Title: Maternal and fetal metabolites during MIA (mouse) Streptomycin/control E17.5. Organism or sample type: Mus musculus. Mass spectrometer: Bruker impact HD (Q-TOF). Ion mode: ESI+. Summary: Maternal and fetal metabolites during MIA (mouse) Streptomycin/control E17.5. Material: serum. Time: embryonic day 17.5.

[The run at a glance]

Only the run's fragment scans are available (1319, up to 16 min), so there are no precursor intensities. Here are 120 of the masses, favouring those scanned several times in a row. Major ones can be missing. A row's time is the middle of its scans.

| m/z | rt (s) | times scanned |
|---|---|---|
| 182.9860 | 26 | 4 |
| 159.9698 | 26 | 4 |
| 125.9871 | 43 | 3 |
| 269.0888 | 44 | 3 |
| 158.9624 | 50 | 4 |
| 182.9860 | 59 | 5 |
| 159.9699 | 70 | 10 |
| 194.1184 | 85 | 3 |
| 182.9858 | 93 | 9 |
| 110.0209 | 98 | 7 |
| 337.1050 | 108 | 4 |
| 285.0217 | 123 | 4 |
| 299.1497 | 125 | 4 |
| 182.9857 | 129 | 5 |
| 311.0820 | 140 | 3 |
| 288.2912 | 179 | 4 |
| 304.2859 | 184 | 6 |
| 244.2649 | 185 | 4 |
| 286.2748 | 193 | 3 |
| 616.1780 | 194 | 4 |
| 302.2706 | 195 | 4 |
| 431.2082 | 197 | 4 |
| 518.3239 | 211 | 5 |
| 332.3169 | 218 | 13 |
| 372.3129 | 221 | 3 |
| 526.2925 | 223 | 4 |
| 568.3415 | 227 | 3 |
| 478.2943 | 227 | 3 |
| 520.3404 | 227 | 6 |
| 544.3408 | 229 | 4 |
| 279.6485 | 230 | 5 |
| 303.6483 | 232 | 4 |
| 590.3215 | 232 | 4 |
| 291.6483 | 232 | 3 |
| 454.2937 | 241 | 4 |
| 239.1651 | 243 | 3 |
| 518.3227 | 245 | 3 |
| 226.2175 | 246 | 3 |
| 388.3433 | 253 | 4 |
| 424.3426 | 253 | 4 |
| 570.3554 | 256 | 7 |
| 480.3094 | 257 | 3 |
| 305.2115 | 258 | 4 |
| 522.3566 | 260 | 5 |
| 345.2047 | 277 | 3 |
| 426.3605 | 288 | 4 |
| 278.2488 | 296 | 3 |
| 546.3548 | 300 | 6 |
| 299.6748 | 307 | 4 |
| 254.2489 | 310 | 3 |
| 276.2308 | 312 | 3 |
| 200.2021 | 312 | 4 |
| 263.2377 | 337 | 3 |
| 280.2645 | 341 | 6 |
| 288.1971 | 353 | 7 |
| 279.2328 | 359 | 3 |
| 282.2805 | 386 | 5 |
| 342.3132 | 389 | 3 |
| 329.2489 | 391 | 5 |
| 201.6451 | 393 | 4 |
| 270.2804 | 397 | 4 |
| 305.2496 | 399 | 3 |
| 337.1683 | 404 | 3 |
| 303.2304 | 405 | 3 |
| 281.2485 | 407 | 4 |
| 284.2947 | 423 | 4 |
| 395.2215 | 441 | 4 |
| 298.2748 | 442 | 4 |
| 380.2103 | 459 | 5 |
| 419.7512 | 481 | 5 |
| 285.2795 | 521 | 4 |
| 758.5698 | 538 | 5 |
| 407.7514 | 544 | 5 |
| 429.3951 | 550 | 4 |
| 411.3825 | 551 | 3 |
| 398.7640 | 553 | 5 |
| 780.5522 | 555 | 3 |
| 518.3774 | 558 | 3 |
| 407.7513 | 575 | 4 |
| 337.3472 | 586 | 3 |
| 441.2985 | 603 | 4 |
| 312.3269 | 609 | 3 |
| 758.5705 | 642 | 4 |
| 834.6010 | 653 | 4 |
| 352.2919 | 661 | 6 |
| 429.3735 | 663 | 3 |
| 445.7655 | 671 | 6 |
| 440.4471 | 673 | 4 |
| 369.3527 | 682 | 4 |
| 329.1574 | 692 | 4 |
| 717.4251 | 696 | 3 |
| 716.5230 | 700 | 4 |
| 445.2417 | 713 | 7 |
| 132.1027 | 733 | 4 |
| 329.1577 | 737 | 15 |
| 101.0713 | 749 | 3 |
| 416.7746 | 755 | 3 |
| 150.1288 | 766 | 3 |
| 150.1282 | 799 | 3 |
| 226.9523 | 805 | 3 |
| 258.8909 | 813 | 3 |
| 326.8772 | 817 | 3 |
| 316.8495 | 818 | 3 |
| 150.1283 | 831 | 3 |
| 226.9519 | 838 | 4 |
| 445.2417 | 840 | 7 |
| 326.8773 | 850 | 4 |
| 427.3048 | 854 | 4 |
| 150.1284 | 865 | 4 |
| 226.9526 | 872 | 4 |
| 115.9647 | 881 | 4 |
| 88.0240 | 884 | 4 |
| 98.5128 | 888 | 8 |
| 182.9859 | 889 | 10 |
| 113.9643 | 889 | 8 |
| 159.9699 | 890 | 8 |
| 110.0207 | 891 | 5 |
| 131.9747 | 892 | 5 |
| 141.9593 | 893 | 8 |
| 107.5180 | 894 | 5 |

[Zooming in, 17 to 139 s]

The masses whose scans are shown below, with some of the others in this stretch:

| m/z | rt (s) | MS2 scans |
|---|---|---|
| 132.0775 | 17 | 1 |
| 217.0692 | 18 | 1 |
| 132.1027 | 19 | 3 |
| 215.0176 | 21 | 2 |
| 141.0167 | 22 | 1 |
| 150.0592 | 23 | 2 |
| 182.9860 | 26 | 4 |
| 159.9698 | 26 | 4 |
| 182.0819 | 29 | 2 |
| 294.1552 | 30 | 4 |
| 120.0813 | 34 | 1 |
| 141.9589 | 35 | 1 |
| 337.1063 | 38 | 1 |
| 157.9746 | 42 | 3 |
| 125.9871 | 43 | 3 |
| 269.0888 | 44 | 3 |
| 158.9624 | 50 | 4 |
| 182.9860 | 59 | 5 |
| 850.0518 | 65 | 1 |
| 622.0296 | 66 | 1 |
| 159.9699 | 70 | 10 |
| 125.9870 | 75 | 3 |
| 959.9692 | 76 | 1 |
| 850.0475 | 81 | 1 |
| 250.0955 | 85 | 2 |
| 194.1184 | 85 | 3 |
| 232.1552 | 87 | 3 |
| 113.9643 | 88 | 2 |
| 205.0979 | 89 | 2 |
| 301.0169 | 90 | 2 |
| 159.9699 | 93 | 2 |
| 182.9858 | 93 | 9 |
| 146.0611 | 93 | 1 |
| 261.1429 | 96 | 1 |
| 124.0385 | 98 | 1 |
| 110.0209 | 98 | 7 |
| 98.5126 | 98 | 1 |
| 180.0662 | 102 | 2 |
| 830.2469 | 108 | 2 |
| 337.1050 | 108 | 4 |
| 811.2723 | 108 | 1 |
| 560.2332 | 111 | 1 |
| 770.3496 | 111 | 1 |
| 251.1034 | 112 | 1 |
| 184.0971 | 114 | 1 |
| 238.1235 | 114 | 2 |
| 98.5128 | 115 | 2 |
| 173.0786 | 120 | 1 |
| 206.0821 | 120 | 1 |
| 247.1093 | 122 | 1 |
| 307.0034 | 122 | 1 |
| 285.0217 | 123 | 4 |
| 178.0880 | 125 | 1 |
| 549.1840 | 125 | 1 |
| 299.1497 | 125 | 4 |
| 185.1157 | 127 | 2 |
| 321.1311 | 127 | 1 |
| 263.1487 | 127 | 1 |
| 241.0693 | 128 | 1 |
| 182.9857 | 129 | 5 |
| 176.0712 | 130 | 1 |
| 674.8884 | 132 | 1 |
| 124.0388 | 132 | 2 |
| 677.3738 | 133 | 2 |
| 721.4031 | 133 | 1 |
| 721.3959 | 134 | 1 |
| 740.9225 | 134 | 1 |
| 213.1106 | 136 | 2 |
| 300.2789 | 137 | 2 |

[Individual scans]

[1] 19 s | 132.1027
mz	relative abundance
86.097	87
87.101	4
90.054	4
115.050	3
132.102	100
[M+H]+ of C6H13NO2; a weak lead is Leucine, CC(C)CC(N)C(=O)O or something close to it. Confidence 0.63. Class: Carboxylic acids and derivatives.
Peak assignments:
  132.102 C6H14NO2+ precursor
  90.054 C3H8NO2+ (C3H6 lost)
  86.097 C5H12N+ (CH2O2 lost)

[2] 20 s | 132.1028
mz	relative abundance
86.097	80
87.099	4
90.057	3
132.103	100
[M+H]+ of C6H13NO2; a weak lead is Leucine, CC(C)CC(N)C(=O)O or something close to it. Confidence 0.63.
Peak assignments:
  132.103 C6H14NO2+ precursor
  86.097 C5H12N+ (CH2O2 lost)

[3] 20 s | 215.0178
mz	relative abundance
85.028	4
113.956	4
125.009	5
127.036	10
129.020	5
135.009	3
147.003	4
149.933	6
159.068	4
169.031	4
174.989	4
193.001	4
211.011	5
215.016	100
Best ion formula, uncertain: C6H8NaO7+. Another ion of the same compound would help confirm this.

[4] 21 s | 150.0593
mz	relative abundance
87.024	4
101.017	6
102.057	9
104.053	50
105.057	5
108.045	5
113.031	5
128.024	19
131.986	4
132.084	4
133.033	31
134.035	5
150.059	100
Likely Methionine, CSCCC(N)C(=O)O (C5H11NO2S, [M+H]+). This scan alone may not settle the call. Confidence 0.74.
Peak assignments:
  150.059 C5H12NO2S+ precursor
  133.033 C5H9O2S+ (NH3 lost)
  104.053 C4H10NS+ (CH2O2 lost)
Structure candidates for C5H11NO2S [M+H]+, most likely first:
  Methionine, CSCCC(N)C(=O)O, p=0.74
  something else, p=0.26

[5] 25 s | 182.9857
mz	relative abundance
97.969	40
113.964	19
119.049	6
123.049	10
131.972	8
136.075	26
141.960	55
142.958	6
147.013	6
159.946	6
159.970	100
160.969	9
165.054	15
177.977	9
Reads as inorganic or metal-containing ion. Confidence 0.80.

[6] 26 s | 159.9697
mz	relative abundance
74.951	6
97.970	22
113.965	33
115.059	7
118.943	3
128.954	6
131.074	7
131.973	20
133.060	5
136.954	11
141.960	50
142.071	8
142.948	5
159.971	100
Reads as inorganic or metal-containing ion. Confidence 0.80.

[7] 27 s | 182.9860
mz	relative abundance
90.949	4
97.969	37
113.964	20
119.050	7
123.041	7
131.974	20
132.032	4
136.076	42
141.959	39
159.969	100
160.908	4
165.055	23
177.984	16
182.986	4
Reads as inorganic or metal-containing ion. Confidence 0.80.

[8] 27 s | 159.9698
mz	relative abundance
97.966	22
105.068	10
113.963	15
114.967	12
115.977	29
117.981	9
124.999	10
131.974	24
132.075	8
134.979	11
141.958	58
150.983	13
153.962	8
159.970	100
Best ion formula, uncertain: C4H2NO4S+. This scan alone may not settle the call.

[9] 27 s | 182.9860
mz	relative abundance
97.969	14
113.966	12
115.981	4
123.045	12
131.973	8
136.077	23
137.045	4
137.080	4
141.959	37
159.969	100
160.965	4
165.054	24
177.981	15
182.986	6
Reads as inorganic or metal-containing ion. Confidence 0.80.

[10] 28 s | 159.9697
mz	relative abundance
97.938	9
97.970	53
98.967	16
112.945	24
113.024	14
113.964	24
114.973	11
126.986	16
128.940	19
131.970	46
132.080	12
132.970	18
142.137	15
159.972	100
Neutral losses: CH2O2 to 113.964.

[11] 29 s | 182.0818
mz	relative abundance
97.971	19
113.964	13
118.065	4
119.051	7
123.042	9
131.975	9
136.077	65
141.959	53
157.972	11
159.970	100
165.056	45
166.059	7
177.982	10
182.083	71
The ion is C9H12NO3+. Some main peaks are unassigned, so the spectrum may be mixed.

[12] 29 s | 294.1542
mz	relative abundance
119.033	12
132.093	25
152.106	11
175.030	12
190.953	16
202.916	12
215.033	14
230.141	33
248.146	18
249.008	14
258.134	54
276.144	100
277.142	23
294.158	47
Likely formula C12H23NO7 ([M+H]+, ion C12H24NO7+). This scan alone may not settle the call. Confidence 0.78.
Peak assignments:
  294.158 C12H24NO7+ precursor
  276.144 C12H22NO6+ (H2O lost)
  258.134 C12H20NO5+ (2 H2O lost)
  152.106 C9H14NO+
  119.033 C4H7O4+

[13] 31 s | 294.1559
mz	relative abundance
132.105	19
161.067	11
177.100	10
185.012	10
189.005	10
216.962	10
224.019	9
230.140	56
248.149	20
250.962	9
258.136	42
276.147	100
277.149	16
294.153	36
Likely formula C12H23NO7 ([M+H]+, ion C12H24NO7+). Confidence 0.83.
Peak assignments:
  294.153 C12H24NO7+ precursor
  276.147 C12H22NO6+ (H2O lost)
  258.136 C12H20NO5+ (2 H2O lost)
  248.149 C11H22NO5+ (CH2O2 lost)
  230.140 C11H20NO4+ (CH2O2 + H2O lost)

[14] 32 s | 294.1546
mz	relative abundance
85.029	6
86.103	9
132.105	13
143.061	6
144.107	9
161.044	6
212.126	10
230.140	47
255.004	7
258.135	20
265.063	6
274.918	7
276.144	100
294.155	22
Likely formula C12H23NO7 ([M+H]+, ion C12H24NO7+). Confidence 0.84.
Peak assignments:
  294.155 C12H24NO7+ precursor
  276.144 C12H22NO6+ (H2O lost)
  258.135 C12H20NO5+ (2 H2O lost)
  230.140 C11H20NO4+ (CH2O2 + H2O lost)
  161.044 C6H9O5+
  85.029 C4H5O2+

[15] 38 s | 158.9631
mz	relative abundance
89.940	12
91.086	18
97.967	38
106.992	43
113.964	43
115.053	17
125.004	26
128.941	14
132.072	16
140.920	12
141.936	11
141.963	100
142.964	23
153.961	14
Reads as salt cluster ion. This scan alone may not settle the call. Confidence 0.60.

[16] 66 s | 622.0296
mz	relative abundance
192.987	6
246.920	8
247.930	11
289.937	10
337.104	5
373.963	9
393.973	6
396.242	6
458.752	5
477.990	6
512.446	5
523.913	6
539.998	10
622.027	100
No annotation.

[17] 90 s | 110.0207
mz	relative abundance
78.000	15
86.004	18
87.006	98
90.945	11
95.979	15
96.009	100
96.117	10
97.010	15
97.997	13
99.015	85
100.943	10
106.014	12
Reads as inorganic or metal-containing ion. This scan alone may not settle the call. Confidence 0.90.

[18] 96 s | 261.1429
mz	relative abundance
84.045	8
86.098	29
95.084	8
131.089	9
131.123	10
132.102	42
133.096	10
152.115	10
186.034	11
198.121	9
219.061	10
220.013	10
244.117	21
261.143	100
[M+H]+ of C11H20N2O5; a weak lead is gamma-Glutamylleucine, CC(C)CC(NC(=O)CCC(N)C(=O)O)C(=O)O or something close to it.

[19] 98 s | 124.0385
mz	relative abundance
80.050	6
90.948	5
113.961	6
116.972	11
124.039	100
Likely formula C6H5NO2 ([M+H]+, ion C6H6NO2+).

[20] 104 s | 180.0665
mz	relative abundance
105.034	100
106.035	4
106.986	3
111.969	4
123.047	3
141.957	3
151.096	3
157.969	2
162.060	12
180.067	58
The ion is C9H10NO3+. This scan alone may not settle the call. Confidence 0.95.
Peak assignments:
  180.067 C9H10NO3+ precursor
  105.034 C7H5O+ (C2H5NO2 lost)

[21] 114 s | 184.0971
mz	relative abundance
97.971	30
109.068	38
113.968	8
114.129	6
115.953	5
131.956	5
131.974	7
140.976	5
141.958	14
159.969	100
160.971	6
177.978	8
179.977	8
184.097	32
Best ion formula, uncertain: C9H14NO3+. Some main peaks are unassigned, so the spectrum may be mixed.

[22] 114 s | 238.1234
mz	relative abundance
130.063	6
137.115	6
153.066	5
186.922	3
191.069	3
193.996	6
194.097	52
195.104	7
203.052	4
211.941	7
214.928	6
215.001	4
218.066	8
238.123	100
Best ion formula, uncertain: C16H16NO+. Confidence 0.61.
Peak assignments:
  238.123 C16H16NO+ precursor
  194.097 C14H12N+ (C2H4O lost)

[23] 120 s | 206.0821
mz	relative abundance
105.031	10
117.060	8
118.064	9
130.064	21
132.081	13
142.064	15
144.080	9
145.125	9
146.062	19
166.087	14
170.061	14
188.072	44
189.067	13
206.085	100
Neutral losses: H2O to 188.072, 2 H2O to 170.061, C2H4O2 to 146.062, C2H2O3 to 132.081. Formula candidates: C11H12NO3+ 0.94. The first would be C11H11NO3 as [M+H]+. Assuming C11H12NO3+: assigned ions: 188.072 C11H10NO2+, 170.061 C11H8NO+, 146.062 C9H8NO+, 144.080 C10H10N+, 142.064 C10H8N+, 132.081 C9H10N+. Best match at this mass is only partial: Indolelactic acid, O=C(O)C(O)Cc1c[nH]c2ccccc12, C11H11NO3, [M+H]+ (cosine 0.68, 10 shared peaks).

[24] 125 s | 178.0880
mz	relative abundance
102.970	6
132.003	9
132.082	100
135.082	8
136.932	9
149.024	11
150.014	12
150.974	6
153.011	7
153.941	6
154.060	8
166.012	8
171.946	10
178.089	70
Neutral losses: CH2O2 to 132.082. Formula candidates: C10H12NO2+ 0.24.

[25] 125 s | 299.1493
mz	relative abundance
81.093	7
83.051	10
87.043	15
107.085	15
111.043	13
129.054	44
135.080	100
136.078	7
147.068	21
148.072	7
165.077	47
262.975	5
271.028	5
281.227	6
Likely formula C15H22O6 ([M+H]+, ion C15H23O6+). Confidence 0.90.
Peak assignments:
  165.077 C6H13O5+
  135.080 C9H11O+
  129.054 C6H9O3+
  111.043 C6H7O2+
  107.085 C8H11+
  87.043 C4H7O2+
Structure candidates for C15H22O6 [M+H]+, most likely first:
  Cc1ccc(C2OCC(O)C(C(O)C(O)CO)O2)cc1C, p=0.08
  Cc1ccc(C2OC(CO)C(O)C(C(O)CO)O2)cc1C, p=0.08
  Cc1ccc(C2OCC(O)C(C(O)C(O)CO)O2)c(C)c1, p=0.06
  something else, p=0.78

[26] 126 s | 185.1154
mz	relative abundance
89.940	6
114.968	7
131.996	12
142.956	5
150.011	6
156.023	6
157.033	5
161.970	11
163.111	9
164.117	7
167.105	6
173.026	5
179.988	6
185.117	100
Neutral losses: H2O to 167.105.

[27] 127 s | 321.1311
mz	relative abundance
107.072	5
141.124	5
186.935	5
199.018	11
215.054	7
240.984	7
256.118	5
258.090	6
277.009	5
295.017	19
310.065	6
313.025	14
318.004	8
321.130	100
Elutes with scan 25, and together they fit one molecule, C15H22O6, as [M+H]+ there and [M+Na]+ here. That would make the ion C15H22NaO6+.

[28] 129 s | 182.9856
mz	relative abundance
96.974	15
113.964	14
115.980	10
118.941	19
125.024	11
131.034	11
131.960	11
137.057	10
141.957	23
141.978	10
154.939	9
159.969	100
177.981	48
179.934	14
Reads as inorganic or metal-containing ion. Confidence 0.80.

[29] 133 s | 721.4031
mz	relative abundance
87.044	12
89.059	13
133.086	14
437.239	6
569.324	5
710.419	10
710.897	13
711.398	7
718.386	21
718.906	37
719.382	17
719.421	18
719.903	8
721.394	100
No annotation.

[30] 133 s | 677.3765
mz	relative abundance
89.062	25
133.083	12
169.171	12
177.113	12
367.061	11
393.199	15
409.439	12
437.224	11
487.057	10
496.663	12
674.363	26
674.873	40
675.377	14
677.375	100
Unknown.

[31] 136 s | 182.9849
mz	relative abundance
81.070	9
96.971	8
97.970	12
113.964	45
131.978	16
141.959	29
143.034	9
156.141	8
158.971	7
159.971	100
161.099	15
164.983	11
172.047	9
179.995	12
Reads as inorganic or metal-containing ion. Confidence 0.80.

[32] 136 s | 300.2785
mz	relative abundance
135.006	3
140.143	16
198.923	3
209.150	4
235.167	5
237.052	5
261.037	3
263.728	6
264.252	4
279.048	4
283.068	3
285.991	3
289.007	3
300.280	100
Unknown.

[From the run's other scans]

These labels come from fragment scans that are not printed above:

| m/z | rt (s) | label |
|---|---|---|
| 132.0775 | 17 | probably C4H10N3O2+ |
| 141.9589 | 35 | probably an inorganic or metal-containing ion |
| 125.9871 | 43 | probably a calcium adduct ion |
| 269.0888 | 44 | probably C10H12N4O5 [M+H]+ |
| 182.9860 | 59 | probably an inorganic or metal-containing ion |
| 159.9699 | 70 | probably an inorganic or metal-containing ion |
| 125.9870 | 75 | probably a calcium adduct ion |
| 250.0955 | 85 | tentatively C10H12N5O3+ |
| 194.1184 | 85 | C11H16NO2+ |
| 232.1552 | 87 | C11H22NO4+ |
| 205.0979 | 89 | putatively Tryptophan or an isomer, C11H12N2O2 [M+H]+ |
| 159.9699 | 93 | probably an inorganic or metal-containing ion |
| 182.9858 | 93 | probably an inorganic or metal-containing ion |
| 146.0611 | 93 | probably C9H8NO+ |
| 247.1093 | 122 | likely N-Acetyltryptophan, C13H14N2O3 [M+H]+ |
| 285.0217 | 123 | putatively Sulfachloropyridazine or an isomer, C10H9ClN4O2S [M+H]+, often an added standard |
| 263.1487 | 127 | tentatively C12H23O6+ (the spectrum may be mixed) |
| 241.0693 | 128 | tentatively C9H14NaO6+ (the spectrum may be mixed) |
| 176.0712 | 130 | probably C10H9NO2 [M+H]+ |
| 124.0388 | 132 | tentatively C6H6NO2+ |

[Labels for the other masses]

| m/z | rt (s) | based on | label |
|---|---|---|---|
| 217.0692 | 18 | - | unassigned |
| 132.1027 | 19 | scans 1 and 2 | tentatively Leucine or an isomer, C6H13NO2 [M+H]+ |
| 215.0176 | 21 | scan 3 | tentatively C6H8NaO7+ |
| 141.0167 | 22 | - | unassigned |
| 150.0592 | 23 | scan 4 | likely Methionine, C5H11NO2S [M+H]+ |
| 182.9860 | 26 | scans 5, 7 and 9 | probably an inorganic or metal-containing ion |
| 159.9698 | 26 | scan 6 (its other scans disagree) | probably an inorganic or metal-containing ion |
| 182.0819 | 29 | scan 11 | probably C9H12NO3+ (the spectrum may be mixed) |
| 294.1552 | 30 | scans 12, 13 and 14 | probably C12H23NO7 [M+H]+ |
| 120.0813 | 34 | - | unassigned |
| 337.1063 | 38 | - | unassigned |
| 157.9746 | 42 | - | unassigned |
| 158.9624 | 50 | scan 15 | probably a salt cluster ion |
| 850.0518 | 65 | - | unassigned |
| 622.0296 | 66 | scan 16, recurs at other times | unassigned (perhaps background, or a peak's tail) |
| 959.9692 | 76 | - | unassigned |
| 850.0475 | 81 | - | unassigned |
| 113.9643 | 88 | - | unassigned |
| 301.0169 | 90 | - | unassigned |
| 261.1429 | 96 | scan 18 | tentatively gamma-Glutamylleucine or an isomer, C11H20N2O5 [M+H]+ |
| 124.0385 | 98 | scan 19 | probably C6H5NO2 [M+H]+ |
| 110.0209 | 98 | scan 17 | probably an inorganic or metal-containing ion |
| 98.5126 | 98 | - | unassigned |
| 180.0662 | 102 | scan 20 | probably C9H10NO3+ |
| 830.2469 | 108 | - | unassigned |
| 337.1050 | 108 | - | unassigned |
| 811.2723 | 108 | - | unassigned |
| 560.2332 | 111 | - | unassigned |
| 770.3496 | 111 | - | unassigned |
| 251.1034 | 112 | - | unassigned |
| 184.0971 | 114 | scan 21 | tentatively C9H14NO3+ (the spectrum may be mixed) |
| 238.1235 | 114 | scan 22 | tentatively C16H16NO+ |
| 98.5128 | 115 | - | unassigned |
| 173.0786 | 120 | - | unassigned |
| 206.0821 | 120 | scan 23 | unassigned |
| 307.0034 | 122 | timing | probably [M+Na]+ of the molecule that gives 285.0217 (putatively Sulfachloropyridazine or an isomer), often an added standard |
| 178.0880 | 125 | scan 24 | unassigned |
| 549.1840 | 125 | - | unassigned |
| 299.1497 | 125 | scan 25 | probably C15H22O6 [M+H]+ |
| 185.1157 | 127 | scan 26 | unassigned |
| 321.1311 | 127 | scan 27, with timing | probably [M+Na]+ of the molecule that gives 299.1497 (C15H22O6) |
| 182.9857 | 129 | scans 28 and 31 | probably an inorganic or metal-containing ion |
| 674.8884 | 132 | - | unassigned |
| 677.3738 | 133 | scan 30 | unassigned |
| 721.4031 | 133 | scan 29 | unassigned |
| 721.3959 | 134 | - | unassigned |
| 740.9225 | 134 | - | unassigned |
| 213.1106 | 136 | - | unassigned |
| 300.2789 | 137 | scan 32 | unassigned |

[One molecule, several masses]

- At 123 s, 2 masses probably come from one molecule, putatively Sulfachloropyridazine or an isomer (C10H9ClN4O2S), often an added standard: 285.0217 [M+H]+ and 307.0034 [M+Na]+.
- At 125 s, 2 masses probably come from one molecule, C15H22O6: 299.1497 [M+H]+ and 321.1311 [M+Na]+.